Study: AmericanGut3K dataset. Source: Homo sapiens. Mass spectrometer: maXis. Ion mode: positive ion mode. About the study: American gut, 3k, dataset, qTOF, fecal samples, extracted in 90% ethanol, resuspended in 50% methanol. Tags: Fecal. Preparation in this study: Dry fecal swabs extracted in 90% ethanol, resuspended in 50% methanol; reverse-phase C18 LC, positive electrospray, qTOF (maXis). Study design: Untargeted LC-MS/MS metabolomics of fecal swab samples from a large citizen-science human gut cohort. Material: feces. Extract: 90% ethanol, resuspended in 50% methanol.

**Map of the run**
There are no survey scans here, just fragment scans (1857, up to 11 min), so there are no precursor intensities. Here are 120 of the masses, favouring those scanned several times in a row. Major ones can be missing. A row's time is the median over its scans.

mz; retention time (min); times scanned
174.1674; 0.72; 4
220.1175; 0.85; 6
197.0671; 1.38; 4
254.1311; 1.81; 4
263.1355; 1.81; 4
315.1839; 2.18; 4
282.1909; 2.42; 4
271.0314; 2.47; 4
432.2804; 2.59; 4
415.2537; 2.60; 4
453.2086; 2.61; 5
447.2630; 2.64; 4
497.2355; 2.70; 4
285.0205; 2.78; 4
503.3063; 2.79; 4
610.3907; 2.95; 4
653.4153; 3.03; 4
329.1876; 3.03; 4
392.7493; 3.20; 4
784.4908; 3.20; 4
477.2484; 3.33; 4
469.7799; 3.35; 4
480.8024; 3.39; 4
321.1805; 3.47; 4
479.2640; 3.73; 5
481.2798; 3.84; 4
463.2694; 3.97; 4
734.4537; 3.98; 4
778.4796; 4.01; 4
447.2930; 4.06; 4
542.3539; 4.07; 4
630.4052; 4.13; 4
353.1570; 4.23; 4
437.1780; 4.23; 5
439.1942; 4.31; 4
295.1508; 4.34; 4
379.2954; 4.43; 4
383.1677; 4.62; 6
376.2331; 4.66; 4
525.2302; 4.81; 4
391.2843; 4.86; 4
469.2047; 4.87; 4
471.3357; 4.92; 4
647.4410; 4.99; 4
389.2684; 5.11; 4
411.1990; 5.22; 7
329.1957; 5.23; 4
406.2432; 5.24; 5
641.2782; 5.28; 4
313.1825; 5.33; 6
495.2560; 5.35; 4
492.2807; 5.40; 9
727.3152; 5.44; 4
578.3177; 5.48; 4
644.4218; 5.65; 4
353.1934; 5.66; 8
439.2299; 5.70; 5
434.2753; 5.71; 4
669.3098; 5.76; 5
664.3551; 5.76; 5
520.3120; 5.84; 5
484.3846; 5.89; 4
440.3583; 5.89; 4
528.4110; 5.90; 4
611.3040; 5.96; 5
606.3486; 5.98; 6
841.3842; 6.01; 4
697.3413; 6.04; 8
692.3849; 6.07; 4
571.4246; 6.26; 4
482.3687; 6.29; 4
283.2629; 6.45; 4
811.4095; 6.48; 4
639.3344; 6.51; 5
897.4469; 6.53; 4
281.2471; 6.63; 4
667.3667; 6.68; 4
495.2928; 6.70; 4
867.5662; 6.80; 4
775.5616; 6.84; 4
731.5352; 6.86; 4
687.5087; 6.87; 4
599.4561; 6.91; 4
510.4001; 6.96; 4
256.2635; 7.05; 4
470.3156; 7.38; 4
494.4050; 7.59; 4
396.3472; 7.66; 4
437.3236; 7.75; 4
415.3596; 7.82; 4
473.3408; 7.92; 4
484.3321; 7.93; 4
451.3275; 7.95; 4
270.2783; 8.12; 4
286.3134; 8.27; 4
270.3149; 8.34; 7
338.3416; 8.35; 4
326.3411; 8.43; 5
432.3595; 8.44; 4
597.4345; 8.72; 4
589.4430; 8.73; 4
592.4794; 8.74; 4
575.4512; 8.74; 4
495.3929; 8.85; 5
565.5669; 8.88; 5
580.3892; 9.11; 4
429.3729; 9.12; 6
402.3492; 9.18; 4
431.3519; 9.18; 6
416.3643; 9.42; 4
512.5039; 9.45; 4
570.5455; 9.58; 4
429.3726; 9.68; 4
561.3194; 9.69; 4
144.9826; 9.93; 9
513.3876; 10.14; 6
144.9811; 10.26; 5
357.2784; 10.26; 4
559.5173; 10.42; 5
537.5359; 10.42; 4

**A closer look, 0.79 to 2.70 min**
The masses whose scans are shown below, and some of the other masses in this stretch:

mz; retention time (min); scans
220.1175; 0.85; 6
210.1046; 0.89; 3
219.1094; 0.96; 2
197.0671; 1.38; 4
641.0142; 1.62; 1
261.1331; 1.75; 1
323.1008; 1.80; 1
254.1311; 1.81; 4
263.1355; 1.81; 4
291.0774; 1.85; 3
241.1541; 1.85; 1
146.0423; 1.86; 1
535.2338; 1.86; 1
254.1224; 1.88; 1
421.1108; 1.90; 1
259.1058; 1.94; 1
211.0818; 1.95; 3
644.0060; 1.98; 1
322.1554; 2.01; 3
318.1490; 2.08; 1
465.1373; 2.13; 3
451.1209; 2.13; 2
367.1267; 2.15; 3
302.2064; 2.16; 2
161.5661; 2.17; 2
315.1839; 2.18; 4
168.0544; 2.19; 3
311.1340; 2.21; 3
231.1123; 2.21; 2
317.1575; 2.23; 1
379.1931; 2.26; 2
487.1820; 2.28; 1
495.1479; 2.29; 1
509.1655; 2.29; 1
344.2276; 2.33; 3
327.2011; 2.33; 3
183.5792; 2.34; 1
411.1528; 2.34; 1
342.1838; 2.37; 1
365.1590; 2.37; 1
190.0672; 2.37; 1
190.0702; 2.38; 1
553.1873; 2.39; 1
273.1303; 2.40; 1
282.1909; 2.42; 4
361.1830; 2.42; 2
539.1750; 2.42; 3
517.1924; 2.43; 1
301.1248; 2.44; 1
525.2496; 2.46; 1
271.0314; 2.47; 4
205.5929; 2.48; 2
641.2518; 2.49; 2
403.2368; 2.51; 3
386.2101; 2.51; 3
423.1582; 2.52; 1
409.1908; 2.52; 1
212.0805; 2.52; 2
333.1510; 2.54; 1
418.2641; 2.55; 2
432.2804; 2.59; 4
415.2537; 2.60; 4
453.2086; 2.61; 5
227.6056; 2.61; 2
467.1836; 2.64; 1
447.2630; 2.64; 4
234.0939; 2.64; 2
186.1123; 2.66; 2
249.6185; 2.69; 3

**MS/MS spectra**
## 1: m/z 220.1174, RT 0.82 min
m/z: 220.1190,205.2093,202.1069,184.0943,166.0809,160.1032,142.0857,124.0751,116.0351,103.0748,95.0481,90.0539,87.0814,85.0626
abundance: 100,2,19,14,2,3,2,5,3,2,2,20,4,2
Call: Likely pantothenic acid, CC(C)(CO)C(O)C(=O)NCCC(=O)O (C9H17NO5, [M+H]+). Likely class: Organooxygen compounds. A better scan would help confirm this.
Candidates for C9H17NO5 [M+H]+, with the chance of each: pantothenic acid, CC(C)(CO)C(O)C(=O)NCCC(=O)O, p=0.86 | something else, p=0.14

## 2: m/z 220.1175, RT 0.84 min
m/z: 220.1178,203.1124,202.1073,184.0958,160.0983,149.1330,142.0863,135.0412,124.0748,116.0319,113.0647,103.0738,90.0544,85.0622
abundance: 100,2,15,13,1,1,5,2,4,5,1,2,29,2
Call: Likely pantothenic acid, CC(C)(CO)C(O)C(=O)NCCC(=O)O (C9H17NO5, [M+H]+). Likely class: Organooxygen compounds. A better scan would help confirm this.
Candidates for C9H17NO5 [M+H]+, with the chance of each: pantothenic acid, CC(C)(CO)C(O)C(=O)NCCC(=O)O, p=0.86 | something else, p=0.14

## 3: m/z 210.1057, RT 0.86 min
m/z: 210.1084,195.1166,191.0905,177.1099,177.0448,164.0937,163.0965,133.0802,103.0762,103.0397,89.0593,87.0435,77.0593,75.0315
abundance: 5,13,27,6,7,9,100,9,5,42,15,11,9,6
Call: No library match. Formula: undetermined.

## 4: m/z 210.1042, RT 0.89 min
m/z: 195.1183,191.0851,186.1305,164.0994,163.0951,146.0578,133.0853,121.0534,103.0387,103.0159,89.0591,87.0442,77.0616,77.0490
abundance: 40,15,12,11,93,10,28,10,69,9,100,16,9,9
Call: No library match. Formula: undetermined.

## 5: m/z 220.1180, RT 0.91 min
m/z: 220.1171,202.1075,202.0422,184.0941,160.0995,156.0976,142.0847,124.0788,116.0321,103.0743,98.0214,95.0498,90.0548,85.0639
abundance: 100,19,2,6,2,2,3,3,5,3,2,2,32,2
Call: Likely pantothenic acid, CC(C)(CO)C(O)C(=O)NCCC(=O)O (C9H17NO5, [M+H]+). A better scan would help confirm this.
Candidates for C9H17NO5 [M+H]+, with the chance of each: pantothenic acid, CC(C)(CO)C(O)C(=O)NCCC(=O)O, p=0.87 | something else, p=0.13

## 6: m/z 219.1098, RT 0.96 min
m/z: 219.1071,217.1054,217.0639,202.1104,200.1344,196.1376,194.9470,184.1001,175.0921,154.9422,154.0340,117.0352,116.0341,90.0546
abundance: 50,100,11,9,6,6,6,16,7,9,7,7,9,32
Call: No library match. Formula: undetermined. Small ions: 116.0341 C4H6NO3+, 90.0546 C3H8NO2+.

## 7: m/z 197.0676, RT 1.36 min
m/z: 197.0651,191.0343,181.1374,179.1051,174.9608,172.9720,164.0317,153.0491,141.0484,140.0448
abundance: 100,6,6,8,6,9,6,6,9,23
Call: Tentative composition C7H9N4O3+. A better scan would help confirm this.

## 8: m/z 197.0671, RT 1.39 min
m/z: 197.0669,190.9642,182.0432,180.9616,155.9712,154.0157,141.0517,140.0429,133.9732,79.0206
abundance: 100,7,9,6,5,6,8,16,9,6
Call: Ion formula C7H9N4O3+; adduct and structure open.

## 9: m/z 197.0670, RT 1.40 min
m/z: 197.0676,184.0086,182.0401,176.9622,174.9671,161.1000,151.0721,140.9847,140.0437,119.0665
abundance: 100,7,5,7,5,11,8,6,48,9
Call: Ion formula C7H9N4O3+; adduct and structure open. A better scan would help confirm this.

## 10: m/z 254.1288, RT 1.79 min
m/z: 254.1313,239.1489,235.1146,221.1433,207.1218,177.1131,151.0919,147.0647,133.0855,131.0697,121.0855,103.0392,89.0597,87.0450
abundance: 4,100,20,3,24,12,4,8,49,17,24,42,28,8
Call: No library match. Formula: undetermined. Small ions: 103.0392 C4H7O3+.

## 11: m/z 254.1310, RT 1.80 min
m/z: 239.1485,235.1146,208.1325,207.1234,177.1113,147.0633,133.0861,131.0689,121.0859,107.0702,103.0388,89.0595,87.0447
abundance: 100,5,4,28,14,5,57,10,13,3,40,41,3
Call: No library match. Formula: undetermined.

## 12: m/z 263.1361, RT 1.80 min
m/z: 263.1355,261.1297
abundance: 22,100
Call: Tentative composition C12H20N2NaO3+. This ion alone may not settle the call.

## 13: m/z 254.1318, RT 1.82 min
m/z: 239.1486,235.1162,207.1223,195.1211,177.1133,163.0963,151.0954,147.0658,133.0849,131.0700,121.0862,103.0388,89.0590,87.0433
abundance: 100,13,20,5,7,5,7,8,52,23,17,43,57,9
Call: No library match. Formula: undetermined.

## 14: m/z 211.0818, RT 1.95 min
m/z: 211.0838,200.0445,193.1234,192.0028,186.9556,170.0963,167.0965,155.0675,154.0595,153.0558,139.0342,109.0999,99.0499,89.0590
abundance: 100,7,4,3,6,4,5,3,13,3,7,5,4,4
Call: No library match. Formula: undetermined. Small ions: 89.0590 C4H9O2+. Often a marker: 89.0590 (polyethylene glycol unit); isomers are possible.

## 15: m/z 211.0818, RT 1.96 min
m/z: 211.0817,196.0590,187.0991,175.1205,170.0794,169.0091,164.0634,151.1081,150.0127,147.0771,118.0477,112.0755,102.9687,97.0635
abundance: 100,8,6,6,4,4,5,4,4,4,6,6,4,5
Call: Ion formula C8H11N4O3+; adduct and structure open. A better scan would help confirm this.

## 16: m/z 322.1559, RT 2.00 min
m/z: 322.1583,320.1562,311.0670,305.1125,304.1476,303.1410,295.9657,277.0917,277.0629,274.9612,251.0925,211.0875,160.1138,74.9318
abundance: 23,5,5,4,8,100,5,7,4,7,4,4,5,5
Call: Tentative composition C19H20N3O2+. A better scan would help confirm this.

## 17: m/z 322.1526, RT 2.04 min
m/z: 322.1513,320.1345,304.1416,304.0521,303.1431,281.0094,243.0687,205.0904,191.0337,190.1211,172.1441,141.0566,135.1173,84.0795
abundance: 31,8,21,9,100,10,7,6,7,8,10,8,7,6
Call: Tentative composition C19H20N3O2+. A better scan would help confirm this.

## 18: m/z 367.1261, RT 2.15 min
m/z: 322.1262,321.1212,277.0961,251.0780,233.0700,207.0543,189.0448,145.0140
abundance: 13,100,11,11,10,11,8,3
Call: Tentative composition C20H19N2O5+. A better scan would help confirm this.

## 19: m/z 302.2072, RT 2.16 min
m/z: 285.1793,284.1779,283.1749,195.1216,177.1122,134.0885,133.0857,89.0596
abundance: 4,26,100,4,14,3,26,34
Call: Likely magnesium adduct ion: MgC16H31O2Na+.

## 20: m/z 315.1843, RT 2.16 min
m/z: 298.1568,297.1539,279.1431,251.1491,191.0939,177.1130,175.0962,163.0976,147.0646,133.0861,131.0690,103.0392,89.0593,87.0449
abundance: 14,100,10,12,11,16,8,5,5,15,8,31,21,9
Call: Likely magnesium adduct ion: MgC15H31O3S+.

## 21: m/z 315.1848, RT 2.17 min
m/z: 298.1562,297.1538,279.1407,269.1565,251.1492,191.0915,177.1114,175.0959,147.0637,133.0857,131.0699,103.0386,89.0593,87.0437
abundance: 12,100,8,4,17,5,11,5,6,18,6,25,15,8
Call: Likely magnesium adduct ion: MgC15H31O3S+.

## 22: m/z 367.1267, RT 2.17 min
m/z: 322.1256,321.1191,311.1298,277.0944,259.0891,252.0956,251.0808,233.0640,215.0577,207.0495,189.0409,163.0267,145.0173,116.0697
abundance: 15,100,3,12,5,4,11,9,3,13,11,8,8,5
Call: Tentative composition C20H19N2O5+. A better scan would help confirm this.

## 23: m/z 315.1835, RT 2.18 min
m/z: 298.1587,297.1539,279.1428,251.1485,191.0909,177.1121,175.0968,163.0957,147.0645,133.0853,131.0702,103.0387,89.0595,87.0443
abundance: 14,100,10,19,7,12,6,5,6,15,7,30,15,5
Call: Likely magnesium adduct ion: MgC15H31O3S+.

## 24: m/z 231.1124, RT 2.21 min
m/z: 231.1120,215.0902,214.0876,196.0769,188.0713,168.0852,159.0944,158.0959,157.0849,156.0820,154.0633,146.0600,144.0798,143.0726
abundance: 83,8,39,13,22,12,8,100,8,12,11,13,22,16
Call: Likely Tetrahydroharman-3-carboxylic acid, CC1NC(C(=O)O)Cc2c1[nH]c1ccccc21 (C13H14N2O2, [M+H]+). A better scan would help confirm this.
Candidates for C13H14N2O2 [M+H]+, with the chance of each: Tetrahydroharman-3-carboxylic acid, CC1NC(C(=O)O)Cc2c1[nH]c1ccccc21, p=0.80 | something else, p=0.20

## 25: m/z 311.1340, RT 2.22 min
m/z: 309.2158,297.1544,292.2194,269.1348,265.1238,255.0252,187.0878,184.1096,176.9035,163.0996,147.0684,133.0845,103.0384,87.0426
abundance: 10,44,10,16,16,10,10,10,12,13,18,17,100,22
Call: Ion C12H23O9+, likely [M+H]+ of C12H22O9; structure open.

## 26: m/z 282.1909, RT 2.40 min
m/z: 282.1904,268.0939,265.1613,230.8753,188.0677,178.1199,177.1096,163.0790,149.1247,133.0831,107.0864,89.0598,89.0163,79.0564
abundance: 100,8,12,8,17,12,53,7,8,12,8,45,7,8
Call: Tentative composition C12H28NO6+. A better scan would help confirm this.

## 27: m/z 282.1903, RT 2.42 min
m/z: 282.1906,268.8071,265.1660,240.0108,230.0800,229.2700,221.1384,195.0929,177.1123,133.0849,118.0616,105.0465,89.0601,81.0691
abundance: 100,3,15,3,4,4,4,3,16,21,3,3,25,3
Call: Fragments: 221.1384 C10H21O5+, 89.0601 C4H9O2+, 81.0691 C6H9+. Tentative composition C12H28NO6+.

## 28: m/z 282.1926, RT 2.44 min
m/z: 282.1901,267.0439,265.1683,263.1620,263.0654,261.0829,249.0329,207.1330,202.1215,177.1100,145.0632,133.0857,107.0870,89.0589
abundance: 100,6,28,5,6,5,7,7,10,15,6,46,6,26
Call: Tentative composition C12H28NO6+. A better scan would help confirm this.

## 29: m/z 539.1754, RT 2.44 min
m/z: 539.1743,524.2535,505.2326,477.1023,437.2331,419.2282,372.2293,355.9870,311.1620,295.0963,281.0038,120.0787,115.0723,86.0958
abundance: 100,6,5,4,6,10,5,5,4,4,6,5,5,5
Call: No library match. Formula: undetermined. Small ions: 86.0958 C5H12N+. Often a marker: 86.0958 (leucine or isoleucine immonium); isomers are possible.

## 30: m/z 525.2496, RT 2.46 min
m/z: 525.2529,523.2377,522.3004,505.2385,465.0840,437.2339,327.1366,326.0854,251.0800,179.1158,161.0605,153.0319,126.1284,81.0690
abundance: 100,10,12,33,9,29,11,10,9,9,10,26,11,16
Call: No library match. Formula: undetermined. Small ions: 126.1284 C8H16N+, 81.0690 C6H9+.

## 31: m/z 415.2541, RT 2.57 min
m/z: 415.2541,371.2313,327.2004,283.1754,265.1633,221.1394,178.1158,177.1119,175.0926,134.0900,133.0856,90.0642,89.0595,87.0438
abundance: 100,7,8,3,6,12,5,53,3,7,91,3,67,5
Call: Assigned ions: 327.2004 C14H31O8+, 265.1633 C12H25O6+, 89.0595 C4H9O2+, 87.0438 C4H7O2+. [M+H]+, C18H38O10, OCCOCCOCCOCCOCCOCCOCCOCCOCCO, Nonaethylene glycol [level 2]

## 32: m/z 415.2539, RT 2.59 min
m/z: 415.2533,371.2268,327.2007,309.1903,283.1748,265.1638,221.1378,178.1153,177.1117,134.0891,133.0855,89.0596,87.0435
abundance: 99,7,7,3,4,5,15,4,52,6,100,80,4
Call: [M+H]+ of Nonaethylene glycol (C18H38O10); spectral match. OCCOCCOCCOCCOCCOCCOCCOCCOCCO

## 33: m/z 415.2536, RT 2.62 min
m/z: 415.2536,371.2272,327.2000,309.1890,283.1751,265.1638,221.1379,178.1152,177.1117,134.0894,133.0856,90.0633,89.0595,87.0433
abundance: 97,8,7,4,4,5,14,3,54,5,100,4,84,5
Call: The precursor loses C4H8O2 (C4H8O2) to 327.2000. Neutral formula C18H38O10 ([M+H]+); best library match Nonaethylene glycol, SMILES OCCOCCOCCOCCOCCOCCOCCOCCOCCO.

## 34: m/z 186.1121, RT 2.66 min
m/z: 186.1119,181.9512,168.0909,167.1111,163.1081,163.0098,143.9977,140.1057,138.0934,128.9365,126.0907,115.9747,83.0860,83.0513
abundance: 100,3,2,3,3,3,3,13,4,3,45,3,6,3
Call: Assigned product ions: 140.1057 C8H14NO+, 126.0907 C7H12NO+, 83.0860 C6H11+. Ion C9H16NO3+, likely [M+H]+ of C9H15NO3; structure open.
Candidates for C9H15NO3 [M+H]+, with the chance of each: methyl (2S)-2-(2-oxopyrrolidin-1-yl)butanoate, CCC(C(=O)OC)N1CCCC1=O, p=0.14 | something else, p=0.86

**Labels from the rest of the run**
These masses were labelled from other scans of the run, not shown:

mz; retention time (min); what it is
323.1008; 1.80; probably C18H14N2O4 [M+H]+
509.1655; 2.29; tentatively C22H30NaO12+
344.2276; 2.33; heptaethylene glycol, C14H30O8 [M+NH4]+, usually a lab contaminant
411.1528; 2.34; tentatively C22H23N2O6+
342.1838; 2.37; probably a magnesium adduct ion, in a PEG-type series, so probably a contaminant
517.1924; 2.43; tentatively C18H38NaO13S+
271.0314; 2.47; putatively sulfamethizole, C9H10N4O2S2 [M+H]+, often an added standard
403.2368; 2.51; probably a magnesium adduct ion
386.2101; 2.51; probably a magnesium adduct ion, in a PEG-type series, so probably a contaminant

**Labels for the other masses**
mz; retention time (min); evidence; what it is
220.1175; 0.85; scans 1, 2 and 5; likely pantothenic acid, C9H17NO5 [M+H]+
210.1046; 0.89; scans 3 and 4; unknown
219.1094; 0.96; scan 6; unknown
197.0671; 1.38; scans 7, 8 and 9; tentatively C7H9N4O3+
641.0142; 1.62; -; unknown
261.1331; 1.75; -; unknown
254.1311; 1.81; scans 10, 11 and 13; unknown
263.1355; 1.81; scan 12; tentatively C12H20N2NaO3+
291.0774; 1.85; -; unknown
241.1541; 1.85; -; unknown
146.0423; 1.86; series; likely an ethoxylated polymer, one of a series 44.026 Da apart in neutral mass
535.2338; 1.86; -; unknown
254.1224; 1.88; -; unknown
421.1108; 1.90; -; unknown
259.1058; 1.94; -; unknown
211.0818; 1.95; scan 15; probably C8H11N4O3+
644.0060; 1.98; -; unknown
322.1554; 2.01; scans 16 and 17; tentatively C19H20N3O2+
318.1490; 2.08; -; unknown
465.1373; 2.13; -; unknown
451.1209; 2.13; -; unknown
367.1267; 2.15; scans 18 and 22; tentatively C20H19N2O5+
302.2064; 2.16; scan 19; probably a magnesium adduct ion
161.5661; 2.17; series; likely an ethoxylated polymer, one of a series 44.026 Da apart in neutral mass
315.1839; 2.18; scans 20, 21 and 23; probably a magnesium adduct ion
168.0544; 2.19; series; likely an ethoxylated polymer, one of a series 44.026 Da apart in neutral mass
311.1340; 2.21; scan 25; probably C12H22O9 [M+H]+
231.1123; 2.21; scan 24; likely Tetrahydroharman-3-carboxylic acid, C13H14N2O2 [M+H]+
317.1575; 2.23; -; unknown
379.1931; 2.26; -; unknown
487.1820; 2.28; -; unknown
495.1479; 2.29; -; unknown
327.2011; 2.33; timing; probably [M+H]+ of the molecule that gives 344.2276 (heptaethylene glycol), usually a lab contaminant
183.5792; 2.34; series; likely an ethoxylated polymer, one of a series 44.026 Da apart in neutral mass
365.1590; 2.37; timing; probably [M+K]+ of the molecule that gives 344.2276 (heptaethylene glycol), usually a lab contaminant
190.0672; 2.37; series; likely an ethoxylated polymer, one of a series 44.026 Da apart in neutral mass
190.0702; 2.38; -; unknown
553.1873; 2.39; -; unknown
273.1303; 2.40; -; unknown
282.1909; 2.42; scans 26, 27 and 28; tentatively C12H28NO6+
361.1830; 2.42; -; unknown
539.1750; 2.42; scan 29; unknown
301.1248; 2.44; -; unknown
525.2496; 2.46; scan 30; unknown
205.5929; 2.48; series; likely an ethoxylated polymer, one of a series 44.026 Da apart in neutral mass
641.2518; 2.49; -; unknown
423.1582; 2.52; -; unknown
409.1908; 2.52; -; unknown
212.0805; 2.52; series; likely an ethoxylated polymer, one of a series 44.026 Da apart in neutral mass
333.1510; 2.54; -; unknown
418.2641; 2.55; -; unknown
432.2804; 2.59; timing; probably [M+NH4]+ of the molecule that gives 415.2537 (putatively Nonaethylene glycol), usually a lab contaminant
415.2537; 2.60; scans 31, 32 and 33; putatively Nonaethylene glycol, C18H38O10 [M+H]+, usually a lab contaminant
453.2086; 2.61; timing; probably [M+K]+ of the molecule that gives 415.2537 (putatively Nonaethylene glycol), usually a lab contaminant
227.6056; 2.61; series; likely an ethoxylated polymer, one of a series 44.026 Da apart in neutral mass
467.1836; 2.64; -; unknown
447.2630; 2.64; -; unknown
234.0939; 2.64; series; likely an ethoxylated polymer, one of a series 44.026 Da apart in neutral mass
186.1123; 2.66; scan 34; probably C9H15NO3 [M+H]+
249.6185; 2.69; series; likely an ethoxylated polymer, one of a series 44.026 Da apart in neutral mass

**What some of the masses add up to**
- At 2.33 min, 3 masses probably come from one molecule, heptaethylene glycol (C14H30O8), usually a lab contaminant: 344.2276 [M+NH4]+, 327.2011 [M+H]+ and 365.1590 [M+K]+.
- At 2.60 min, 3 masses probably come from one molecule, putatively Nonaethylene glycol (C18H38O10), usually a lab contaminant: 415.2537 [M+H]+, 432.2804 [M+NH4]+ and 453.2086 [M+K]+.